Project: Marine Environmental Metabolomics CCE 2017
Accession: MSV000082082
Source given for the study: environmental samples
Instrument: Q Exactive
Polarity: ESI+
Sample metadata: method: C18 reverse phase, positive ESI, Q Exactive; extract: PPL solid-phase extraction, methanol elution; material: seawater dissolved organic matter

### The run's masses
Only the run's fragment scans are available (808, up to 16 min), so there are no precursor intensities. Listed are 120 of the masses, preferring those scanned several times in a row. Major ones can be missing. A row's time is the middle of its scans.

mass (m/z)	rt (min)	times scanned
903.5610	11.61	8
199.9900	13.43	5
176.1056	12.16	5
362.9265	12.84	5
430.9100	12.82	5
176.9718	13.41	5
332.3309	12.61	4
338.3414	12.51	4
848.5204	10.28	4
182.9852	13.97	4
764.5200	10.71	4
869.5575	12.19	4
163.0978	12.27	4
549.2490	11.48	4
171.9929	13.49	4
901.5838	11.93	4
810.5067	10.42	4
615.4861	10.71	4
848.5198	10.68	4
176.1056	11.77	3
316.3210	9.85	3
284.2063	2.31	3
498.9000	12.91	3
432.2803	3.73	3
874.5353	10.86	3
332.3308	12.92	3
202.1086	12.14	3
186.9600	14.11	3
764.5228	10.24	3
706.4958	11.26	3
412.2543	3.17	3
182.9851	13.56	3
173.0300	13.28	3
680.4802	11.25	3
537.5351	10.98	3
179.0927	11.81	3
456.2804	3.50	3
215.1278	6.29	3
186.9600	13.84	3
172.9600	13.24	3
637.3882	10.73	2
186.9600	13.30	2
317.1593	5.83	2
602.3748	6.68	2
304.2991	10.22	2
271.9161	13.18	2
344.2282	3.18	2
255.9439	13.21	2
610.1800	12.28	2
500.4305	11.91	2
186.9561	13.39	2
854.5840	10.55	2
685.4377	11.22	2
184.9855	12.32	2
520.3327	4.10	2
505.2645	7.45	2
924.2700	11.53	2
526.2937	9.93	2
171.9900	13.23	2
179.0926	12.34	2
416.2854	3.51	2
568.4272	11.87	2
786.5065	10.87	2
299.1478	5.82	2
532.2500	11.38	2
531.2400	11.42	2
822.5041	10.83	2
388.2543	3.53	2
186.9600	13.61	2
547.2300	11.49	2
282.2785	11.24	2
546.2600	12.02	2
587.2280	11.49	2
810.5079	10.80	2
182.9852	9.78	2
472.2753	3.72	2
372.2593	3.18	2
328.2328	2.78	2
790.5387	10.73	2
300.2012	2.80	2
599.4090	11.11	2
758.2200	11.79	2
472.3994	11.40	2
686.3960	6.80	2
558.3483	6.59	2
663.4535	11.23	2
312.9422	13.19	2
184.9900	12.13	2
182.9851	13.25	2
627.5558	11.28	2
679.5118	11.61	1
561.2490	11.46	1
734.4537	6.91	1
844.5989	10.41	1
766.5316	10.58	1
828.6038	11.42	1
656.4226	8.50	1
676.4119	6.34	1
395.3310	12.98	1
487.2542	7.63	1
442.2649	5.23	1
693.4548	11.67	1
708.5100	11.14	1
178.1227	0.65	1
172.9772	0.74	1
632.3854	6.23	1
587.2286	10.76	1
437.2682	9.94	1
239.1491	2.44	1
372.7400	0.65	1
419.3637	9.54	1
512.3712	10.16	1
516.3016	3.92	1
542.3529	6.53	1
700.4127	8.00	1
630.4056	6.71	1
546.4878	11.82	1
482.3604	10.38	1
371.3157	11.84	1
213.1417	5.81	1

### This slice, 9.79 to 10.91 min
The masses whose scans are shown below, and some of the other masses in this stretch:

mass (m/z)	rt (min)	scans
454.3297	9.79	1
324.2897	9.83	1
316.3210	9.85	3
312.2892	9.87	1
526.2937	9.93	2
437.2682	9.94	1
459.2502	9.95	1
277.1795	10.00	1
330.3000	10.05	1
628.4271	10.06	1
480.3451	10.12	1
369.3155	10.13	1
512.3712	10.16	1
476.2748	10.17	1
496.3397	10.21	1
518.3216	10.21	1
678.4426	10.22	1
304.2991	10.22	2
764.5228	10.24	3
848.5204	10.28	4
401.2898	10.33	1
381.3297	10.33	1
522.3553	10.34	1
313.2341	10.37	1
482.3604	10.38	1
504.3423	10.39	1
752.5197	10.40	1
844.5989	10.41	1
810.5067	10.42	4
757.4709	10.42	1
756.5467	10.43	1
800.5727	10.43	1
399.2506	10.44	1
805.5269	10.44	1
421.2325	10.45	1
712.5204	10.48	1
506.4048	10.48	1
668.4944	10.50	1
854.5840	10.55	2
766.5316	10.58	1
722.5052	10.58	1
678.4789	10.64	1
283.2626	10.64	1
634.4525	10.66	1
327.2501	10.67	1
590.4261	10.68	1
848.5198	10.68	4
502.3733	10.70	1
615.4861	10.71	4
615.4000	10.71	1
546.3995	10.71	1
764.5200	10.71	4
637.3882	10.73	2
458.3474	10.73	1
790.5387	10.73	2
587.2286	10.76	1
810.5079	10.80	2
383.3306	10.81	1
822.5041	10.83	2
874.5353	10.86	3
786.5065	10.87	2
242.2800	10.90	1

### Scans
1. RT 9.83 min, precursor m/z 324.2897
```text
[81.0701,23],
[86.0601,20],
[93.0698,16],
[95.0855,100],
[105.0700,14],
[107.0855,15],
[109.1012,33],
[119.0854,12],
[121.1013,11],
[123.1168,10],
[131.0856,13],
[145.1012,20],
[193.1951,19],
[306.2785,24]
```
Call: Composition C20H38NO2+; not identified further.
Peak assignments: m/z 306.2785 C20H36NO+ loss of H2O; m/z 193.1951 C14H25+; m/z 145.1012 C11H13+; m/z 131.0856 C10H11+; m/z 123.1168 C9H15+; m/z 121.1013 C9H13+; m/z 119.0854 C9H11+; m/z 109.1012 C8H13+; m/z 107.0855 C8H11+; m/z 105.0700 C8H9+; m/z 95.0855 C7H11+; m/z 93.0698 C7H9+; m/z 86.0601 C4H8NO+; m/z 81.0701 C6H9+

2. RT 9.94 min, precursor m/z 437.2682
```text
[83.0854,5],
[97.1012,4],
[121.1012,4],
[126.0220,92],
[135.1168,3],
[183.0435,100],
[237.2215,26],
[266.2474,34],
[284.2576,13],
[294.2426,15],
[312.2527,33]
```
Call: Likely formula C20H40N2O6S ([M+H]+, ion C20H41N2O6S+). Class: Carboxylic acids and derivatives.
Ranked candidates for C20H40N2O6S [M+H]+: CCCCCCCCCCCCCC(O)CC(=O)NCC(=O)NCCS(=O)(=O)O (in silico): 0.22; none of these: 0.78
Peak assignments: m/z 312.2527 C18H34NO3+; m/z 294.2426 C18H32NO2+; m/z 284.2576 C17H34NO2+; m/z 266.2474 C17H32NO+; m/z 237.2215 C16H29O+; m/z 126.0220 C2H8NO3S+; m/z 121.1012 C9H13+; m/z 97.1012 C7H13+; m/z 83.0854 C6H11+

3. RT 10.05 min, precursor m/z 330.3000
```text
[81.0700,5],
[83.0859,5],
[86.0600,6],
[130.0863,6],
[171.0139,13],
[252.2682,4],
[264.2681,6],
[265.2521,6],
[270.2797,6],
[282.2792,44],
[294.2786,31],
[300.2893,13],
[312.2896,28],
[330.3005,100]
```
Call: Likely formula C19H39NO3 ([M+H]+, ion C19H40NO3+).
Peak assignments: m/z 330.3005 C19H40NO3+ precursor; m/z 312.2896 C19H38NO2+ loss of H2O; m/z 300.2893 C18H38NO2+ loss of CH2O; m/z 294.2786 C19H36NO+ loss of 2 H2O; m/z 282.2792 C18H36NO+ loss of CH4O2; m/z 270.2797 C17H36NO+ loss of C2H4O2; m/z 265.2521 C18H33O+; m/z 264.2681 C18H34N+; m/z 252.2682 C17H34N+ loss of C2H6O3; m/z 130.0863 C6H12NO2+; m/z 86.0600 C4H8NO+; m/z 83.0859 C6H11+; m/z 81.0700 C6H9+

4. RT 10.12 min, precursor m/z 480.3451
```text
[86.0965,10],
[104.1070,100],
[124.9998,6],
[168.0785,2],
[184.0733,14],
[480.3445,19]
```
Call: Composition C24H51NO6P+; not identified further. Class: Glycerophospholipids.
Peak assignments: m/z 480.3445 C24H51NO6P+ precursor; m/z 184.0733 C5H15NO4P+; m/z 124.9998 C2H6O4P+; m/z 104.1070 C5H14NO+; m/z 86.0965 C5H12N+

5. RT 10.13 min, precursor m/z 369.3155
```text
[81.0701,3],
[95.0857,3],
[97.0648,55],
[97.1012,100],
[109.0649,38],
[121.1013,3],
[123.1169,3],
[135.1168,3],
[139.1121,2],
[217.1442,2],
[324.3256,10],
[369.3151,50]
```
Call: Likely formula C26H40O ([M+H]+, ion C26H41O+).
Ranked candidates for C26H40O [M+H]+: 26,27-Dinorergosta-4,22-dien-3-one, CC(C)C=CC(C)C1CCC2C3CCC4=CC(=O)CCC4(C)C3CCC12C: 0.32; C=CCCCC(C)C1CCC2C3CCC4=CC(=O)CCC4(C)C3CCC12C: 0.06; none of these: 0.62
Peak assignments: m/z 369.3151 C26H41O+ precursor; m/z 109.0649 C7H9O+; m/z 97.1012 C7H13+; m/z 97.0648 C6H9O+

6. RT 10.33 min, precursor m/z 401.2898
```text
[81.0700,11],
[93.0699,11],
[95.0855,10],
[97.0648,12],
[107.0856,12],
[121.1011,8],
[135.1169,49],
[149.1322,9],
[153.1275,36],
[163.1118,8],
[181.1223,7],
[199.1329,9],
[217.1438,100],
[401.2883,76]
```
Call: Likely formula C22H40O6 ([M+H]+, ion C22H41O6+).
Peak assignments: m/z 401.2883 C22H41O6+ precursor; m/z 217.1438 C11H21O4+; m/z 199.1329 C11H19O3+; m/z 181.1223 C11H17O2+; m/z 163.1118 C11H15O+; m/z 153.1275 C10H17O+; m/z 149.1322 C11H17+; m/z 135.1169 C10H15+; m/z 121.1011 C9H13+; m/z 107.0856 C8H11+; m/z 97.0648 C6H9O+; m/z 95.0855 C7H11+; m/z 93.0699 C7H9+; m/z 81.0700 C6H9+

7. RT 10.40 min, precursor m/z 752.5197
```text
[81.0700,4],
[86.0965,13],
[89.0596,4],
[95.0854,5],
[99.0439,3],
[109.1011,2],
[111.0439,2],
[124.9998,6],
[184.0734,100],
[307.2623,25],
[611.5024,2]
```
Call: phosphatidylcholine; PC 34:5; C42H74NO8P; [M+H]+.
Peak assignments: m/z 307.2623 C20H35O2+; m/z 184.0734 C5H15NO4P+; m/z 124.9998 C2H6O4P+; m/z 95.0854 C7H11+; m/z 86.0965 C5H12N+

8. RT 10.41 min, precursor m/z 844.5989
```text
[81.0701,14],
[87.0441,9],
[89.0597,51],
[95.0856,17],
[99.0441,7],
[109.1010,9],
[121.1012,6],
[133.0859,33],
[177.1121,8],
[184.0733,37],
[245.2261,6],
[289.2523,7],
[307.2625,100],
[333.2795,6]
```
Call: Low-mass fragments fit 133.0859 C6H13O3+, 121.1012 C9H13+, 109.1010 C8H13+, 99.0441 C5H7O2+, 95.0856 C7H11+, 89.0597 C4H9O2+, 87.0441 C4H7O2+, 81.0701 C6H9+. No formula scored well. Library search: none.

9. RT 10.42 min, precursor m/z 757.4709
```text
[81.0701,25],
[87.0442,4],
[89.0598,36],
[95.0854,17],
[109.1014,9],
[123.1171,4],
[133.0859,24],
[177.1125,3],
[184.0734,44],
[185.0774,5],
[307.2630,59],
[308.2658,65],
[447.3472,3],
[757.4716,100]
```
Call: Low-mass fragments fit 133.0859 C6H13O3+, 123.1171 C9H15+, 109.1014 C8H13+, 95.0854 C7H11+, 89.0598 C4H9O2+, 87.0442 C4H7O2+, 81.0701 C6H9+. No formula scored well. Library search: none.

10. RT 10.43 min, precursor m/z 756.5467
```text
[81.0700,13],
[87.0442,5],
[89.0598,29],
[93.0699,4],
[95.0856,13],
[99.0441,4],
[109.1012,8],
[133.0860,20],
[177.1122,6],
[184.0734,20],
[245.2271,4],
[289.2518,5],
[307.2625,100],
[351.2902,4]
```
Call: Low-mass fragments fit 133.0860 C6H13O3+, 109.1012 C8H13+, 95.0856 C7H11+, 89.0598 C4H9O2+, 87.0442 C4H7O2+, 81.0700 C6H9+. Ranked ion formulas (unconfirmed): C38H78NO13+, score 0.45. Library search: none.

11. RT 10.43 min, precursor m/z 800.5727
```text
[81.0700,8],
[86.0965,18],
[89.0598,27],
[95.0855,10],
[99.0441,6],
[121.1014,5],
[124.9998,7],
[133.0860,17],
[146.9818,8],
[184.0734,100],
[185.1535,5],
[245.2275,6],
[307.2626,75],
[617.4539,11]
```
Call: Low-mass fragments fit 133.0860 C6H13O3+, 99.0441 C5H7O2+, 95.0855 C7H11+, 89.0598 C4H9O2+, 86.0965 C5H12N+, 81.0700 C6H9+. No formula scored well. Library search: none.

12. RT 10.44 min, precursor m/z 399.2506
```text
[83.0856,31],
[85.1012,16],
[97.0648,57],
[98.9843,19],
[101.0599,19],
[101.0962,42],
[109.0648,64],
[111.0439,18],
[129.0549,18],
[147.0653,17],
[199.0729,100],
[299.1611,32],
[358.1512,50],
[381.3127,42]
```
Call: [M+H]+ of C18H39O7P, probably Tri(butoxyethyl)phosphate, CCCCOCCOP(=O)(OCCOCCCC)OCCOCCCC.
Ranked candidates for C18H39O7P [M+H]+: Tri(butoxyethyl)phosphate, CCCCOCCOP(=O)(OCCOCCCC)OCCOCCCC: 0.76; tris(6-hydroxyhexyl) phosphate, O=P(OCCCCCCO)(OCCCCCCO)OCCCCCCO: 0.04; none of these: 0.20
Peak assignments: m/z 299.1611 C12H28O6P+ (piece *OP(=O)(OCCOCCCC)OCCOCCCC); m/z 199.0729 C6H16O5P+; m/z 147.0653 C6H11O4+; m/z 129.0549 C6H9O3+; m/z 111.0439 C6H7O2+; m/z 109.0648 C7H9O+; m/z 101.0962 C6H13O+ (piece *CCOCCCC); m/z 101.0599 C5H9O2+; m/z 98.9843 H4O4P+; m/z 97.0648 C6H9O+; m/z 85.1012 C6H13+; m/z 83.0856 C6H11+

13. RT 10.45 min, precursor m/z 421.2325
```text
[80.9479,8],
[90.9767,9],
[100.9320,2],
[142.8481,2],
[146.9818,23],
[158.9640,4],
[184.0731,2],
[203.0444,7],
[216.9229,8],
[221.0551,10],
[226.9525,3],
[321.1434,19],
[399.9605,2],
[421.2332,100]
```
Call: Appears at about the same time as scan 12, and together they fit one molecule, C18H39O7P, as [M+H]+ there and [M+Na]+ here. [M+Na]+ of C18H39O7P, probably Tri(butoxyethyl)phosphate, CCCCOCCOP(=O)(OCCOCCCC)OCCOCCCC. This ion alone may not settle the call.
Peak assignments: m/z 421.2332 C18H39NaO7P+ precursor; m/z 321.1434 C12H27NaO6P+; m/z 221.0551 C6H15NaO5P+; m/z 203.0444 C6H13NaO4P+; m/z 146.9818 C2H5NaO4P+

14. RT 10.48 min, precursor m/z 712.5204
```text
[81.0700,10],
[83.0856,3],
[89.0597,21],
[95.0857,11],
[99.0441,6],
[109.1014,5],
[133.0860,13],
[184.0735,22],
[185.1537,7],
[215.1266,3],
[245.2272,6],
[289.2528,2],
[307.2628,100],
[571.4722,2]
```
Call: Best ion formula, uncertain: C36H74NO12+.
Ranked candidates for C36H70O12 [M+NH4]+: CCCCCCC(O)CC=CCCCCCCCC(=O)OCCOCCOCCOCCOCCOCCOCCOCCOCCO (in silico): 0.16; none of these: 0.84
Peak assignments: m/z 307.2628 C20H35O2+; m/z 245.2272 C18H29+; m/z 185.1537 C11H21O2+; m/z 133.0860 C6H13O3+; m/z 109.1014 C8H13+; m/z 99.0441 C5H7O2+; m/z 95.0857 C7H11+; m/z 89.0597 C4H9O2+; m/z 81.0700 C6H9+

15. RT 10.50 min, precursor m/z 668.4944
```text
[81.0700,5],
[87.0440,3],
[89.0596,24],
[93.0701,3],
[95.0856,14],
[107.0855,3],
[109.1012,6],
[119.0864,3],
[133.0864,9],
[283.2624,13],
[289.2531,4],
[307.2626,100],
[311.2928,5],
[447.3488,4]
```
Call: Likely formula C34H66O11 ([M+NH4]+, ion C34H70NO11+).
Ranked candidates for C34H66O11 [M+NH4]+: CCCCCCC(O)CC=CCCCCCCCC(=O)OCCOCCOCCOCCOCCOCCOCCOCCO (in silico): 0.12; none of these: 0.88
Peak assignments: m/z 307.2626 C20H35O2+; m/z 283.2624 C18H35O2+; m/z 133.0864 C6H13O3+; m/z 109.1012 C8H13+; m/z 95.0856 C7H11+; m/z 89.0596 C4H9O2+; m/z 81.0700 C6H9+

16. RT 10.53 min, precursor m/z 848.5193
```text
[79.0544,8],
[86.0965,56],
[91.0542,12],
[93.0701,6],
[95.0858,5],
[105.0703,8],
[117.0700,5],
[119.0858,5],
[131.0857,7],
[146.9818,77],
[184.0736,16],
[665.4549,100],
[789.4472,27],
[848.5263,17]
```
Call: Likely formula C48H76NO8P ([M+Na]+, ion C48H76NNaO8P+). Class: Glycerophospholipids.
Peak assignments: m/z 848.5263 C48H76NNaO8P+ precursor; m/z 789.4472 C45H67NaO8P+ loss of C3H9N; m/z 146.9818 C2H5NaO4P+; m/z 131.0857 C10H11+; m/z 119.0858 C9H11+; m/z 117.0700 C9H9+; m/z 105.0703 C8H9+; m/z 95.0858 C7H11+; m/z 93.0701 C7H9+; m/z 91.0542 C7H7+; m/z 86.0965 C5H12N+; m/z 79.0544 C6H7+

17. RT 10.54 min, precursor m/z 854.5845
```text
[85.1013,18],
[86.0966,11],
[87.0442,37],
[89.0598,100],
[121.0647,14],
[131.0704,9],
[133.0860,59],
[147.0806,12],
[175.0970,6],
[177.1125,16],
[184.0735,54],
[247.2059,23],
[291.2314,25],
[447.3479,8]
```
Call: Low-mass fragments fit 133.0860 C6H13O3+, 131.0704 C6H11O3+, 121.0647 C8H9O+, 89.0598 C4H9O2+, 87.0442 C4H7O2+, 86.0966 C5H12N+, 85.1013 C6H13+. No formula scored well. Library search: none.

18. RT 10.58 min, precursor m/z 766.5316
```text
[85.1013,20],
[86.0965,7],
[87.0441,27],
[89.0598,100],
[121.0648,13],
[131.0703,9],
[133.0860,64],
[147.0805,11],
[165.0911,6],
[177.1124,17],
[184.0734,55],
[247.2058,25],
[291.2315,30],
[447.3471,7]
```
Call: Low-mass fragments fit 133.0860 C6H13O3+, 131.0703 C6H11O3+, 121.0648 C8H9O+, 89.0598 C4H9O2+, 87.0441 C4H7O2+, 86.0965 C5H12N+, 85.1013 C6H13+. No formula scored well. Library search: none.

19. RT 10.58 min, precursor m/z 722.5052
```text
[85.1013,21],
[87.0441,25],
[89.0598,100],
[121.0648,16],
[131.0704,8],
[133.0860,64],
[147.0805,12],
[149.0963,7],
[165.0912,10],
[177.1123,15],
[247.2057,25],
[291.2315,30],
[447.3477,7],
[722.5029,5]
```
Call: [M+NH4]+ of C37H68O12; a weak lead is CCCCCCCCCc1ccc(OCCOCCOCCOCCOCCOCCOCCOCCOCCOCCOCCO)cc1 or something close to it.
Ranked candidates for C37H68O12 [M+NH4]+: CCCCCCCCCc1ccc(OCCOCCOCCOCCOCCOCCOCCOCCOCCOCCOCCO)cc1: 0.34; CCCCCCC(C)(C)c1ccc(OCCOCCOCCOCCOCCOCCOCCOCCOCCOCCOCCO)cc1: 0.09; CCC(C)CCC(CC)c1ccc(OCCOCCOCCOCCOCCOCCOCCOCCOCCOCCOCCO)cc1: 0.04; none of these: 0.53
Peak assignments: m/z 722.5029 C37H72NO12+ precursor; m/z 291.2315 C19H31O2+; m/z 247.2057 C17H27O+; m/z 177.1123 C8H17O4+; m/z 165.0912 C10H13O2+; m/z 149.0963 C10H13O+; m/z 147.0805 C10H11O+; m/z 133.0860 C6H13O3+; m/z 131.0704 C6H11O3+; m/z 121.0648 C8H9O+; m/z 89.0598 C4H9O2+; m/z 87.0441 C4H7O2+; m/z 85.1013 C6H13+

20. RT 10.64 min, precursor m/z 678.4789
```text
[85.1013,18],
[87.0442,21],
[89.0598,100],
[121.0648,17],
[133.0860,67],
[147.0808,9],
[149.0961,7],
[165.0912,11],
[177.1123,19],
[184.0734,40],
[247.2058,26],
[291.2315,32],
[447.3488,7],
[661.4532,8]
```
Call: Low-mass fragments fit 149.0961 C10H13O+, 133.0860 C6H13O3+, 121.0648 C8H9O+, 89.0598 C4H9O2+, 87.0442 C4H7O2+, 85.1013 C6H13+. No formula scored well. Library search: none.

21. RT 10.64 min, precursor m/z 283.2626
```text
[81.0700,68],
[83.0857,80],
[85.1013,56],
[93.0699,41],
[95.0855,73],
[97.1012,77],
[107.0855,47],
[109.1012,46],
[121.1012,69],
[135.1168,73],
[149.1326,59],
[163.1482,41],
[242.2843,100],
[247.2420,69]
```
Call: Likely formula C18H34O2 ([M+H]+, ion C18H35O2+).
Peak assignments: m/z 247.2420 C18H31+ loss of 2 H2O; m/z 149.1326 C11H17+; m/z 135.1168 C10H15+; m/z 121.1012 C9H13+; m/z 109.1012 C8H13+; m/z 107.0855 C8H11+; m/z 97.1012 C7H13+; m/z 95.0855 C7H11+; m/z 93.0699 C7H9+; m/z 85.1013 C6H13+; m/z 83.0857 C6H11+; m/z 81.0700 C6H9+

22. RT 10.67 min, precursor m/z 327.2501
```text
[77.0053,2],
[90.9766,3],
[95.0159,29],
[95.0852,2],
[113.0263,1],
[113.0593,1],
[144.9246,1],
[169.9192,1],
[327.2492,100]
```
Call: Best ion formula, uncertain: C17H36NaO4+. This ion alone may not settle the call.

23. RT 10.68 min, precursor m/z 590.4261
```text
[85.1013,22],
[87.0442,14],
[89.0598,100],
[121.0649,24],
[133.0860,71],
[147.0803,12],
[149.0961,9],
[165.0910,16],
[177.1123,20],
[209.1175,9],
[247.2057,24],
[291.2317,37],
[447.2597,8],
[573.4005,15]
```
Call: [M+NH4]+ of C31H56O9; a weak lead is CCCCCCCCCc1ccc(OCCOCCOCCOCCOCCOCCOCCOCCO)cc1 or something close to it.
Ranked candidates for C31H56O9 [M+NH4]+: CCCCCCCCCc1ccc(OCCOCCOCCOCCOCCOCCOCCOCCO)cc1: 0.30; CCCCCCC(C)(C)c1ccc(OCCOCCOCCOCCOCCOCCOCCOCCO)cc1: 0.20; none of these: 0.50
Peak assignments: m/z 573.4005 C31H57O9+ loss of NH3; m/z 447.2597 C22H39O9+; m/z 291.2317 C19H31O2+; m/z 247.2057 C17H27O+; m/z 209.1175 C12H17O3+; m/z 165.0910 C10H13O2+; m/z 149.0961 C10H13O+; m/z 147.0803 C10H11O+; m/z 121.0649 C8H9O+; m/z 87.0442 C4H7O2+; m/z 85.1013 C6H13+

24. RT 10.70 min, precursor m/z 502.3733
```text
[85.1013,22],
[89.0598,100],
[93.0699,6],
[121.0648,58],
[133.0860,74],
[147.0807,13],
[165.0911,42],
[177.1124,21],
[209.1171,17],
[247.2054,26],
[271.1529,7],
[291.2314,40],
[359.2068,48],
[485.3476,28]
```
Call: Likely formula C27H48O7 ([M+NH4]+, ion C27H52NO7+).
Ranked candidates for C27H48O7 [M+NH4]+: CCCCCCC(C)(C)c1ccc(OCCOCCOCCOCCOCCOCCO)cc1: 0.21; CCCCCCCCCc1ccc(OCCOCCOCCOCCOCCOCCO)cc1: 0.14; none of these: 0.65
Peak assignments: m/z 485.3476 C27H49O7+ loss of NH3; m/z 359.2068 C18H31O7+; m/z 247.2054 C17H27O+; m/z 209.1171 C12H17O3+; m/z 165.0911 C10H13O2+; m/z 147.0807 C10H11O+; m/z 121.0648 C8H9O+; m/z 93.0699 C7H9+; m/z 85.1013 C6H13+

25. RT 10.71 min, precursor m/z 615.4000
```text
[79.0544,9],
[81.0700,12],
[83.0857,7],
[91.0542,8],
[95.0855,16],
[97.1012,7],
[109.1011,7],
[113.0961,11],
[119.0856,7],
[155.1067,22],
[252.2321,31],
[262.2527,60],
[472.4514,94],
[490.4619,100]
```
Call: Low-mass fragments fit 155.1067 C9H15O2+, 119.0856 C9H11+, 113.0961 C7H13O+, 109.1011 C8H13+, 97.1012 C7H13+, 95.0855 C7H11+, 91.0542 C7H7+, 83.0857 C6H11+, 81.0700 C6H9+, 79.0544 C6H7+. No formula scored well. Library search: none.

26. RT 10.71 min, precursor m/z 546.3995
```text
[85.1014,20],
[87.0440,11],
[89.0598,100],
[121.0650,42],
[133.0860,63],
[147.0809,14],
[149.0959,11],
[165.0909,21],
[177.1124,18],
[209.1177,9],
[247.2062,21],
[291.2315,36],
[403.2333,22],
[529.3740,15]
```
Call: [M+NH4]+ of C29H52O8; a weak lead is CCCCCCCCCc1ccc(OCCOCCOCCOCCOCCOCCOCCO)cc1 or something close to it. Class: Benzene and substituted derivatives.
Ranked candidates for C29H52O8 [M+NH4]+: CCCCCCCCCc1ccc(OCCOCCOCCOCCOCCOCCOCCO)cc1: 0.22; CCCCCCC(C)(C)c1ccc(OCCOCCOCCOCCOCCOCCOCCO)cc1: 0.18; none of these: 0.60
Peak assignments: m/z 529.3740 C29H53O8+ loss of NH3; m/z 403.2333 C20H35O8+; m/z 291.2315 C19H31O2+; m/z 247.2062 C17H27O+; m/z 209.1177 C12H17O3+; m/z 165.0909 C10H13O2+; m/z 149.0959 C10H13O+; m/z 147.0809 C10H11O+; m/z 121.0650 C8H9O+; m/z 87.0440 C4H7O2+; m/z 85.1014 C6H13+

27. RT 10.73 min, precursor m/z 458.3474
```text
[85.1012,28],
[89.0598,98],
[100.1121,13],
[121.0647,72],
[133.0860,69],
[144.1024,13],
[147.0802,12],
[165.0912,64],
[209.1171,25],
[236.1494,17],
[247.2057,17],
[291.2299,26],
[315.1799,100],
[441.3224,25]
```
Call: [M+H]+ of LDGTS 15:1, C25H47NO6 (rule-based lipid annotation). The chain is known only by its carbons and double bonds.
Peak assignments: m/z 441.3224 C25H45O6+ loss of NH3; m/z 315.1799 C16H27O6+; m/z 247.2057 C17H27O+; m/z 236.1494 C10H22NO5+; m/z 209.1171 C12H17O3+; m/z 165.0912 C10H13O2+; m/z 147.0802 C10H11O+; m/z 144.1024 C7H14NO2+; m/z 121.0647 C8H9O+; m/z 100.1121 C6H14N+; m/z 85.1012 C6H13+

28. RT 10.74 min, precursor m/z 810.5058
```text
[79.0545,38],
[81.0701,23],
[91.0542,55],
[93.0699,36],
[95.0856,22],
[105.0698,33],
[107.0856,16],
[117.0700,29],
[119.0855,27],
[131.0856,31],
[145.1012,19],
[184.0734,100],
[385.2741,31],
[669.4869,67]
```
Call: Composition C47H73NO8P+; not identified further. Class: Glycerophospholipids.
Peak assignments: m/z 385.2741 C25H37O3+; m/z 184.0734 C5H15NO4P+; m/z 145.1012 C11H13+; m/z 131.0856 C10H11+; m/z 119.0855 C9H11+; m/z 117.0700 C9H9+; m/z 107.0856 C8H11+; m/z 105.0698 C8H9+; m/z 95.0856 C7H11+; m/z 93.0699 C7H9+; m/z 91.0542 C7H7+; m/z 81.0701 C6H9+; m/z 79.0545 C6H7+

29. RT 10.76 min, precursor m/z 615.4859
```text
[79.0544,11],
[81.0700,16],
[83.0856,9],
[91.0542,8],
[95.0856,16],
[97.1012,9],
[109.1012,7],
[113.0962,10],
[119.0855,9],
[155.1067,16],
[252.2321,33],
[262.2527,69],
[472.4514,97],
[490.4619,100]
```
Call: Low-mass fragments fit 155.1067 C9H15O2+, 119.0855 C9H11+, 113.0962 C7H13O+, 109.1012 C8H13+, 97.1012 C7H13+, 95.0856 C7H11+, 91.0542 C7H7+, 83.0856 C6H11+, 81.0700 C6H9+, 79.0544 C6H7+. Ranked ion formulas (unconfirmed): C34H68N2O5P+, score 0.26; C41H63N2O2+, score 0.09. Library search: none.

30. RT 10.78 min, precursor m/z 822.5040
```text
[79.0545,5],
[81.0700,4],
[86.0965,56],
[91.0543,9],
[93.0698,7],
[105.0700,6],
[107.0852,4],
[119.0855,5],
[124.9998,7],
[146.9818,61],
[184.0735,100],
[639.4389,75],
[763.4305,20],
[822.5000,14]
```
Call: Composition C46H74NNaO8P+; not identified further.
Peak assignments: m/z 822.5000 C46H74NNaO8P+ precursor; m/z 763.4305 C43H65NaO8P+ loss of C3H9N; m/z 146.9818 C2H5NaO4P+; m/z 119.0855 C9H11+; m/z 105.0700 C8H9+; m/z 93.0698 C7H9+; m/z 91.0543 C7H7+; m/z 86.0965 C5H12N+; m/z 79.0545 C6H7+

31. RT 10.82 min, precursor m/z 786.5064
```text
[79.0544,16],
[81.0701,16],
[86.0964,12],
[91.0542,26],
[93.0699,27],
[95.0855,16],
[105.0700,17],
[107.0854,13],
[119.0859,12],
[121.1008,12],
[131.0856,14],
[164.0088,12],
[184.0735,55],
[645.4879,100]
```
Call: Composition C45H73NO8P+; not identified further.
Peak assignments: m/z 645.4879 C43H65O4+; m/z 184.0735 C5H15NO4P+; m/z 131.0856 C10H11+; m/z 121.1008 C9H13+; m/z 119.0859 C9H11+; m/z 107.0854 C8H11+; m/z 105.0700 C8H9+; m/z 95.0855 C7H11+; m/z 93.0699 C7H9+; m/z 91.0542 C7H7+; m/z 86.0964 C5H12N+; m/z 81.0701 C6H9+; m/z 79.0544 C6H7+

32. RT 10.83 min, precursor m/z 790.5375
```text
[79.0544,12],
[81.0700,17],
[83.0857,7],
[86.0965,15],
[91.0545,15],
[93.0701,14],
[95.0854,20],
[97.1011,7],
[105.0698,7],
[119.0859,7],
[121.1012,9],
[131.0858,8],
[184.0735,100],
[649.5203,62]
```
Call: Composition C45H77NO8P+; not identified further.
Peak assignments: m/z 649.5203 C43H69O4+; m/z 184.0735 C5H15NO4P+; m/z 131.0858 C10H11+; m/z 121.1012 C9H13+; m/z 119.0859 C9H11+; m/z 105.0698 C8H9+; m/z 97.1011 C7H13+; m/z 95.0854 C7H11+; m/z 93.0701 C7H9+; m/z 91.0545 C7H7+; m/z 86.0965 C5H12N+; m/z 83.0857 C6H11+; m/z 81.0700 C6H9+; m/z 79.0544 C6H7+

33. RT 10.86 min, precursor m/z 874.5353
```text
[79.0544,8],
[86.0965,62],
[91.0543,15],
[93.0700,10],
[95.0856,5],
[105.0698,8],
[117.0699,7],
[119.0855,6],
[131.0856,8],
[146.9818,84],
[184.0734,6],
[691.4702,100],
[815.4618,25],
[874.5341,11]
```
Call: [M+Na]+ of PC 42:11, C50H78NO8P.
Peak assignments: m/z 874.5341 C50H78NNaO8P+ precursor; m/z 815.4618 C47H69NaO8P+ loss of C3H9N; m/z 146.9818 C2H5NaO4P+; m/z 131.0856 C10H11+; m/z 119.0855 C9H11+; m/z 117.0699 C9H9+; m/z 105.0698 C8H9+; m/z 95.0856 C7H11+; m/z 93.0700 C7H9+; m/z 91.0543 C7H7+; m/z 86.0965 C5H12N+; m/z 79.0544 C6H7+

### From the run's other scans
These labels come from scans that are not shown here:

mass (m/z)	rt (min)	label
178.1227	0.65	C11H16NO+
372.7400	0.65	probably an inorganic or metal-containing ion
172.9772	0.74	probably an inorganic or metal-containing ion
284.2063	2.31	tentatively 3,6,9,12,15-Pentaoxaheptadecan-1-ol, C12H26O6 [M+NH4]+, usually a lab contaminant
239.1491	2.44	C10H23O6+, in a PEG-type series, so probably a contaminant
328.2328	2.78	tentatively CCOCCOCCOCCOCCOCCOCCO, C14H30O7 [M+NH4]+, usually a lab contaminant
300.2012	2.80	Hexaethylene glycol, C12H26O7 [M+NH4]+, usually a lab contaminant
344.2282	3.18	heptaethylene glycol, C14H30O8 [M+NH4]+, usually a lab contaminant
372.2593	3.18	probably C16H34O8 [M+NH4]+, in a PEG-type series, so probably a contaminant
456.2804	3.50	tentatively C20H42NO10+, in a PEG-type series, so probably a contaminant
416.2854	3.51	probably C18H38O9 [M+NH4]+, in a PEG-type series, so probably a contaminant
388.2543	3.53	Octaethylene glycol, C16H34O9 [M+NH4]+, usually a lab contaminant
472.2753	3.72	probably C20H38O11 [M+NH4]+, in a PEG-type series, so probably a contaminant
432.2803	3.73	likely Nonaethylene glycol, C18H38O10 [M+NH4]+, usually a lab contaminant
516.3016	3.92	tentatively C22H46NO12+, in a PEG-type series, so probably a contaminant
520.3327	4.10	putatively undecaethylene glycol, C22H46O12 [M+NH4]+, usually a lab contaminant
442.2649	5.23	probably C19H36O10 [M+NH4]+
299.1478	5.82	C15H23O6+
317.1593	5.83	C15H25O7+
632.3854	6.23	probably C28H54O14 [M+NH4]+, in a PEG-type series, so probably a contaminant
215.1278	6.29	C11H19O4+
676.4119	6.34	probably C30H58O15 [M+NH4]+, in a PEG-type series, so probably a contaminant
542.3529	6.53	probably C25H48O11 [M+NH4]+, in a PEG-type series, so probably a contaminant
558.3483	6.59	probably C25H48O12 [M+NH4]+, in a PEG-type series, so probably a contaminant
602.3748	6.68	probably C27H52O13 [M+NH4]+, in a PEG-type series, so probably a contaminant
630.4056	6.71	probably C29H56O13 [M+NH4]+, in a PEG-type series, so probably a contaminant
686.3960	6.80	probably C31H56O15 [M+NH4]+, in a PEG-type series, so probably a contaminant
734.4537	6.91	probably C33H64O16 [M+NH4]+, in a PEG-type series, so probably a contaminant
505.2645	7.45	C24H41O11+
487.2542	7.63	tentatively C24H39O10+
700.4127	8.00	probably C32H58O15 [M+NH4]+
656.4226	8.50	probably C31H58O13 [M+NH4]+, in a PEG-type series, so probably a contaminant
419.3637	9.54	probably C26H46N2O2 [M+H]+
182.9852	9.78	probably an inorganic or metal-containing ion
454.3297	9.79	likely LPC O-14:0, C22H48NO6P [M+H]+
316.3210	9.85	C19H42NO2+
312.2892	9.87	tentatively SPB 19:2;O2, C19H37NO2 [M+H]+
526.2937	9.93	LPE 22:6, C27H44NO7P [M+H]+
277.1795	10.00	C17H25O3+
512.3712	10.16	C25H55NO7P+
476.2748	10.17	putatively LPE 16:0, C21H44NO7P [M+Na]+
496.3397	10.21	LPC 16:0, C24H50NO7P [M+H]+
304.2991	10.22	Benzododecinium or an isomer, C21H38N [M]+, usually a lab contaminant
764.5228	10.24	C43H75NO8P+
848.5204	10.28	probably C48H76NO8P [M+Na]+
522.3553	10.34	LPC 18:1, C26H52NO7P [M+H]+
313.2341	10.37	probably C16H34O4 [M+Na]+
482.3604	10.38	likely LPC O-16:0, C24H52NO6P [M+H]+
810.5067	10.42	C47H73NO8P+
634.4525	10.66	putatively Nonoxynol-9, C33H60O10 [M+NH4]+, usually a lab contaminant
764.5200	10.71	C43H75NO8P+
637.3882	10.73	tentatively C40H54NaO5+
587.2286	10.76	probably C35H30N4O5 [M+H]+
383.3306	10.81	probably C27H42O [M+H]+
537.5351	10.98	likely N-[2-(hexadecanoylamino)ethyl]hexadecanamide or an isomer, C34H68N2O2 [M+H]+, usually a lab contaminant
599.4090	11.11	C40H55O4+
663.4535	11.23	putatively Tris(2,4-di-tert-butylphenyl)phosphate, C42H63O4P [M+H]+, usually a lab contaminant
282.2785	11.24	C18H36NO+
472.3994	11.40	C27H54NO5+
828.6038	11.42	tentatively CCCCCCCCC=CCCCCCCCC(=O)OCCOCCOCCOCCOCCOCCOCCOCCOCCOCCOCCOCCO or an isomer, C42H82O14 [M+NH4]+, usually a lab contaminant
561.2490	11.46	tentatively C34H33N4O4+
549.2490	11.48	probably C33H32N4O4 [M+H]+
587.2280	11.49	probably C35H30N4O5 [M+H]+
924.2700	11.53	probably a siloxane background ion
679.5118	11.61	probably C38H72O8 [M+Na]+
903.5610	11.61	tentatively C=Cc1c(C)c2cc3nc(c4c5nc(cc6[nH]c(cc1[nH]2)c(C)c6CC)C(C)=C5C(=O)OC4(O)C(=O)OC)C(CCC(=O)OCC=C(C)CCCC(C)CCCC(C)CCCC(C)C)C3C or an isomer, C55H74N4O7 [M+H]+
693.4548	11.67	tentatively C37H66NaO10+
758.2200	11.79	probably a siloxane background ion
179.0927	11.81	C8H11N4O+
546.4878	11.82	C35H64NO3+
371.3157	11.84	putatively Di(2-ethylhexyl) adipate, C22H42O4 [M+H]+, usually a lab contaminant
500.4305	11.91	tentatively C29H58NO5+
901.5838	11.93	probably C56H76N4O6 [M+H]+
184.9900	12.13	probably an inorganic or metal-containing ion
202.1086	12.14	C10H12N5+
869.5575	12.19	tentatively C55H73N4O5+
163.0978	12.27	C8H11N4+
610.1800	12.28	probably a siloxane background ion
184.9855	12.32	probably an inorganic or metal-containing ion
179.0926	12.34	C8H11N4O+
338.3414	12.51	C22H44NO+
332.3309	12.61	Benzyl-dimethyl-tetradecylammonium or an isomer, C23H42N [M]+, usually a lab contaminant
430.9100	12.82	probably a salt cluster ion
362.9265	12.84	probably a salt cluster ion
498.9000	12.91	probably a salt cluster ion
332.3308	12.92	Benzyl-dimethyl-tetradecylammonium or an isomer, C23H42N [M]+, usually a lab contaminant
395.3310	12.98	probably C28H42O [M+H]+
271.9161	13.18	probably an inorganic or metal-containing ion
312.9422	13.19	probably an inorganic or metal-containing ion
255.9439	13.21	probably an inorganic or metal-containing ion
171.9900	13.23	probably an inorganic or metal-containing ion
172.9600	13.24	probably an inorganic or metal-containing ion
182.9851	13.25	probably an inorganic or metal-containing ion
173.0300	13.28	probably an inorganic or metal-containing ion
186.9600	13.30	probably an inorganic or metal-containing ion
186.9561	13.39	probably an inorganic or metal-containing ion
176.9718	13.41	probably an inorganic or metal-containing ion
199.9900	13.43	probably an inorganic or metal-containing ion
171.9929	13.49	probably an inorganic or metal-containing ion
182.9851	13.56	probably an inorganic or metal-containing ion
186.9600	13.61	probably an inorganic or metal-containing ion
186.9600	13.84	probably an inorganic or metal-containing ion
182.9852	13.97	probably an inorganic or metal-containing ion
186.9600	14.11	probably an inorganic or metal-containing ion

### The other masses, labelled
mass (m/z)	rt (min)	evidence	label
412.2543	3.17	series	probably an ethoxylated polymer, one of a series 44.026 Da apart in neutral mass
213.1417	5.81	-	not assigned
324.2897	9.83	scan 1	C20H38NO2+
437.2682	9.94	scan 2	probably C20H40N2O6S [M+H]+
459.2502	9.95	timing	probably [M+Na]+ of the molecule that gives 437.2682 (C20H40N2O6S)
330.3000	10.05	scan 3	probably C19H39NO3 [M+H]+
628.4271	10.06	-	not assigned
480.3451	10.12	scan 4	C24H51NO6P+
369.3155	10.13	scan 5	probably C26H40O [M+H]+
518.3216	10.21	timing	probably [M+Na]+ of the molecule that gives 496.3397 (LPC 16:0)
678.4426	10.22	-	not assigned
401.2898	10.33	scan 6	probably C22H40O6 [M+H]+
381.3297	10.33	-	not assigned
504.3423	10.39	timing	probably [M+Na]+ of the molecule that gives 482.3604 (likely LPC O-16:0)
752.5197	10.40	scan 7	PC 34:5, C42H74NO8P [M+H]+
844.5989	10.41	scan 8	not assigned
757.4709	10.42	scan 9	not assigned
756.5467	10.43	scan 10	not assigned
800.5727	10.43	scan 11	not assigned
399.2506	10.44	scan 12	likely Tri(butoxyethyl)phosphate, C18H39O7P [M+H]+, usually a lab contaminant
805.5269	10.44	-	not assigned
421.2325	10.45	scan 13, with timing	probably [M+Na]+ of the molecule that gives 399.2506 (likely Tri(butoxyethyl)phosphate), usually a lab contaminant
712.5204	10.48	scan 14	tentatively C36H74NO12+
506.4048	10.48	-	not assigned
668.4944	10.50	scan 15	probably C34H66O11 [M+NH4]+
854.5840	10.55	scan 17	not assigned
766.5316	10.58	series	probably an ethoxylated polymer, one of a series 44.026 Da apart in neutral mass
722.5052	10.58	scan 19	tentatively CCCCCCCCCc1ccc(OCCOCCOCCOCCOCCOCCOCCOCCOCCOCCOCCO)cc1 or an isomer, C37H68O12 [M+NH4]+, usually a lab contaminant
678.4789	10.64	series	probably an ethoxylated polymer, one of a series 44.026 Da apart in neutral mass
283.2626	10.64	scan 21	probably C18H34O2 [M+H]+
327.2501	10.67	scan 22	tentatively C17H36NaO4+
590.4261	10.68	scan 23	tentatively CCCCCCCCCc1ccc(OCCOCCOCCOCCOCCOCCOCCOCCO)cc1 or an isomer, C31H56O9 [M+NH4]+, usually a lab contaminant
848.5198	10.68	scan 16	probably C48H76NO8P [M+Na]+
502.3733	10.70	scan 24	probably C27H48O7 [M+NH4]+, in a PEG-type series, so probably a contaminant
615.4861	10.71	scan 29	not assigned
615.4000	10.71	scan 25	not assigned
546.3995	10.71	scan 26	tentatively CCCCCCCCCc1ccc(OCCOCCOCCOCCOCCOCCOCCO)cc1 or an isomer, C29H52O8 [M+NH4]+, usually a lab contaminant
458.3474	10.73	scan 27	LDGTS 15:1, C25H47NO6 [M+H]+, though it lies in a PEG-type series
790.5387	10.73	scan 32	C45H77NO8P+
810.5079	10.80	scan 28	C47H73NO8P+
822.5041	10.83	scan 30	C46H74NNaO8P+
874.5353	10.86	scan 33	PC 42:11, C50H78NO8P [M+Na]+
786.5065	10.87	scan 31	C45H73NO8P+
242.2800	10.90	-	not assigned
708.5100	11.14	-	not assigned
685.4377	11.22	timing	probably [M+Na]+ of the molecule that gives 663.4535 (putatively Tris(2,4-di-tert-butylphenyl)phosphate), usually a lab contaminant
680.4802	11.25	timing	probably [M+NH4]+ of the molecule that gives 663.4535 (putatively Tris(2,4-di-tert-butylphenyl)phosphate), usually a lab contaminant
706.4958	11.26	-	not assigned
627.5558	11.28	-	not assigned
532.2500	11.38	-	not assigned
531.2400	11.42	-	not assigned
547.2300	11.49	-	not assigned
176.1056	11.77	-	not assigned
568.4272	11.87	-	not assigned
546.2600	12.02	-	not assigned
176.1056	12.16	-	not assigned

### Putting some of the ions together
- At 9.94 min, 2 masses probably come from one molecule, C20H40N2O6S: 437.2682 [M+H]+ and 459.2502 [M+Na]+.
- At 10.21 min, 2 masses probably come from one molecule, LPC 16:0 (C24H50NO7P): 496.3397 [M+H]+ and 518.3216 [M+Na]+.
- At 10.38 min, 2 masses probably come from one molecule, likely LPC O-16:0 (C24H52NO6P): 482.3604 [M+H]+ and 504.3423 [M+Na]+.
- At 10.44 min, 2 masses probably come from one molecule, likely Tri(butoxyethyl)phosphate (C18H39O7P), usually a lab contaminant: 399.2506 [M+H]+ and 421.2325 [M+Na]+.
- At 11.23 min, 3 masses probably come from one molecule, putatively Tris(2,4-di-tert-butylphenyl)phosphate (C42H63O4P), usually a lab contaminant: 663.4535 [M+H]+, 685.4377 [M+Na]+ and 680.4802 [M+NH4]+.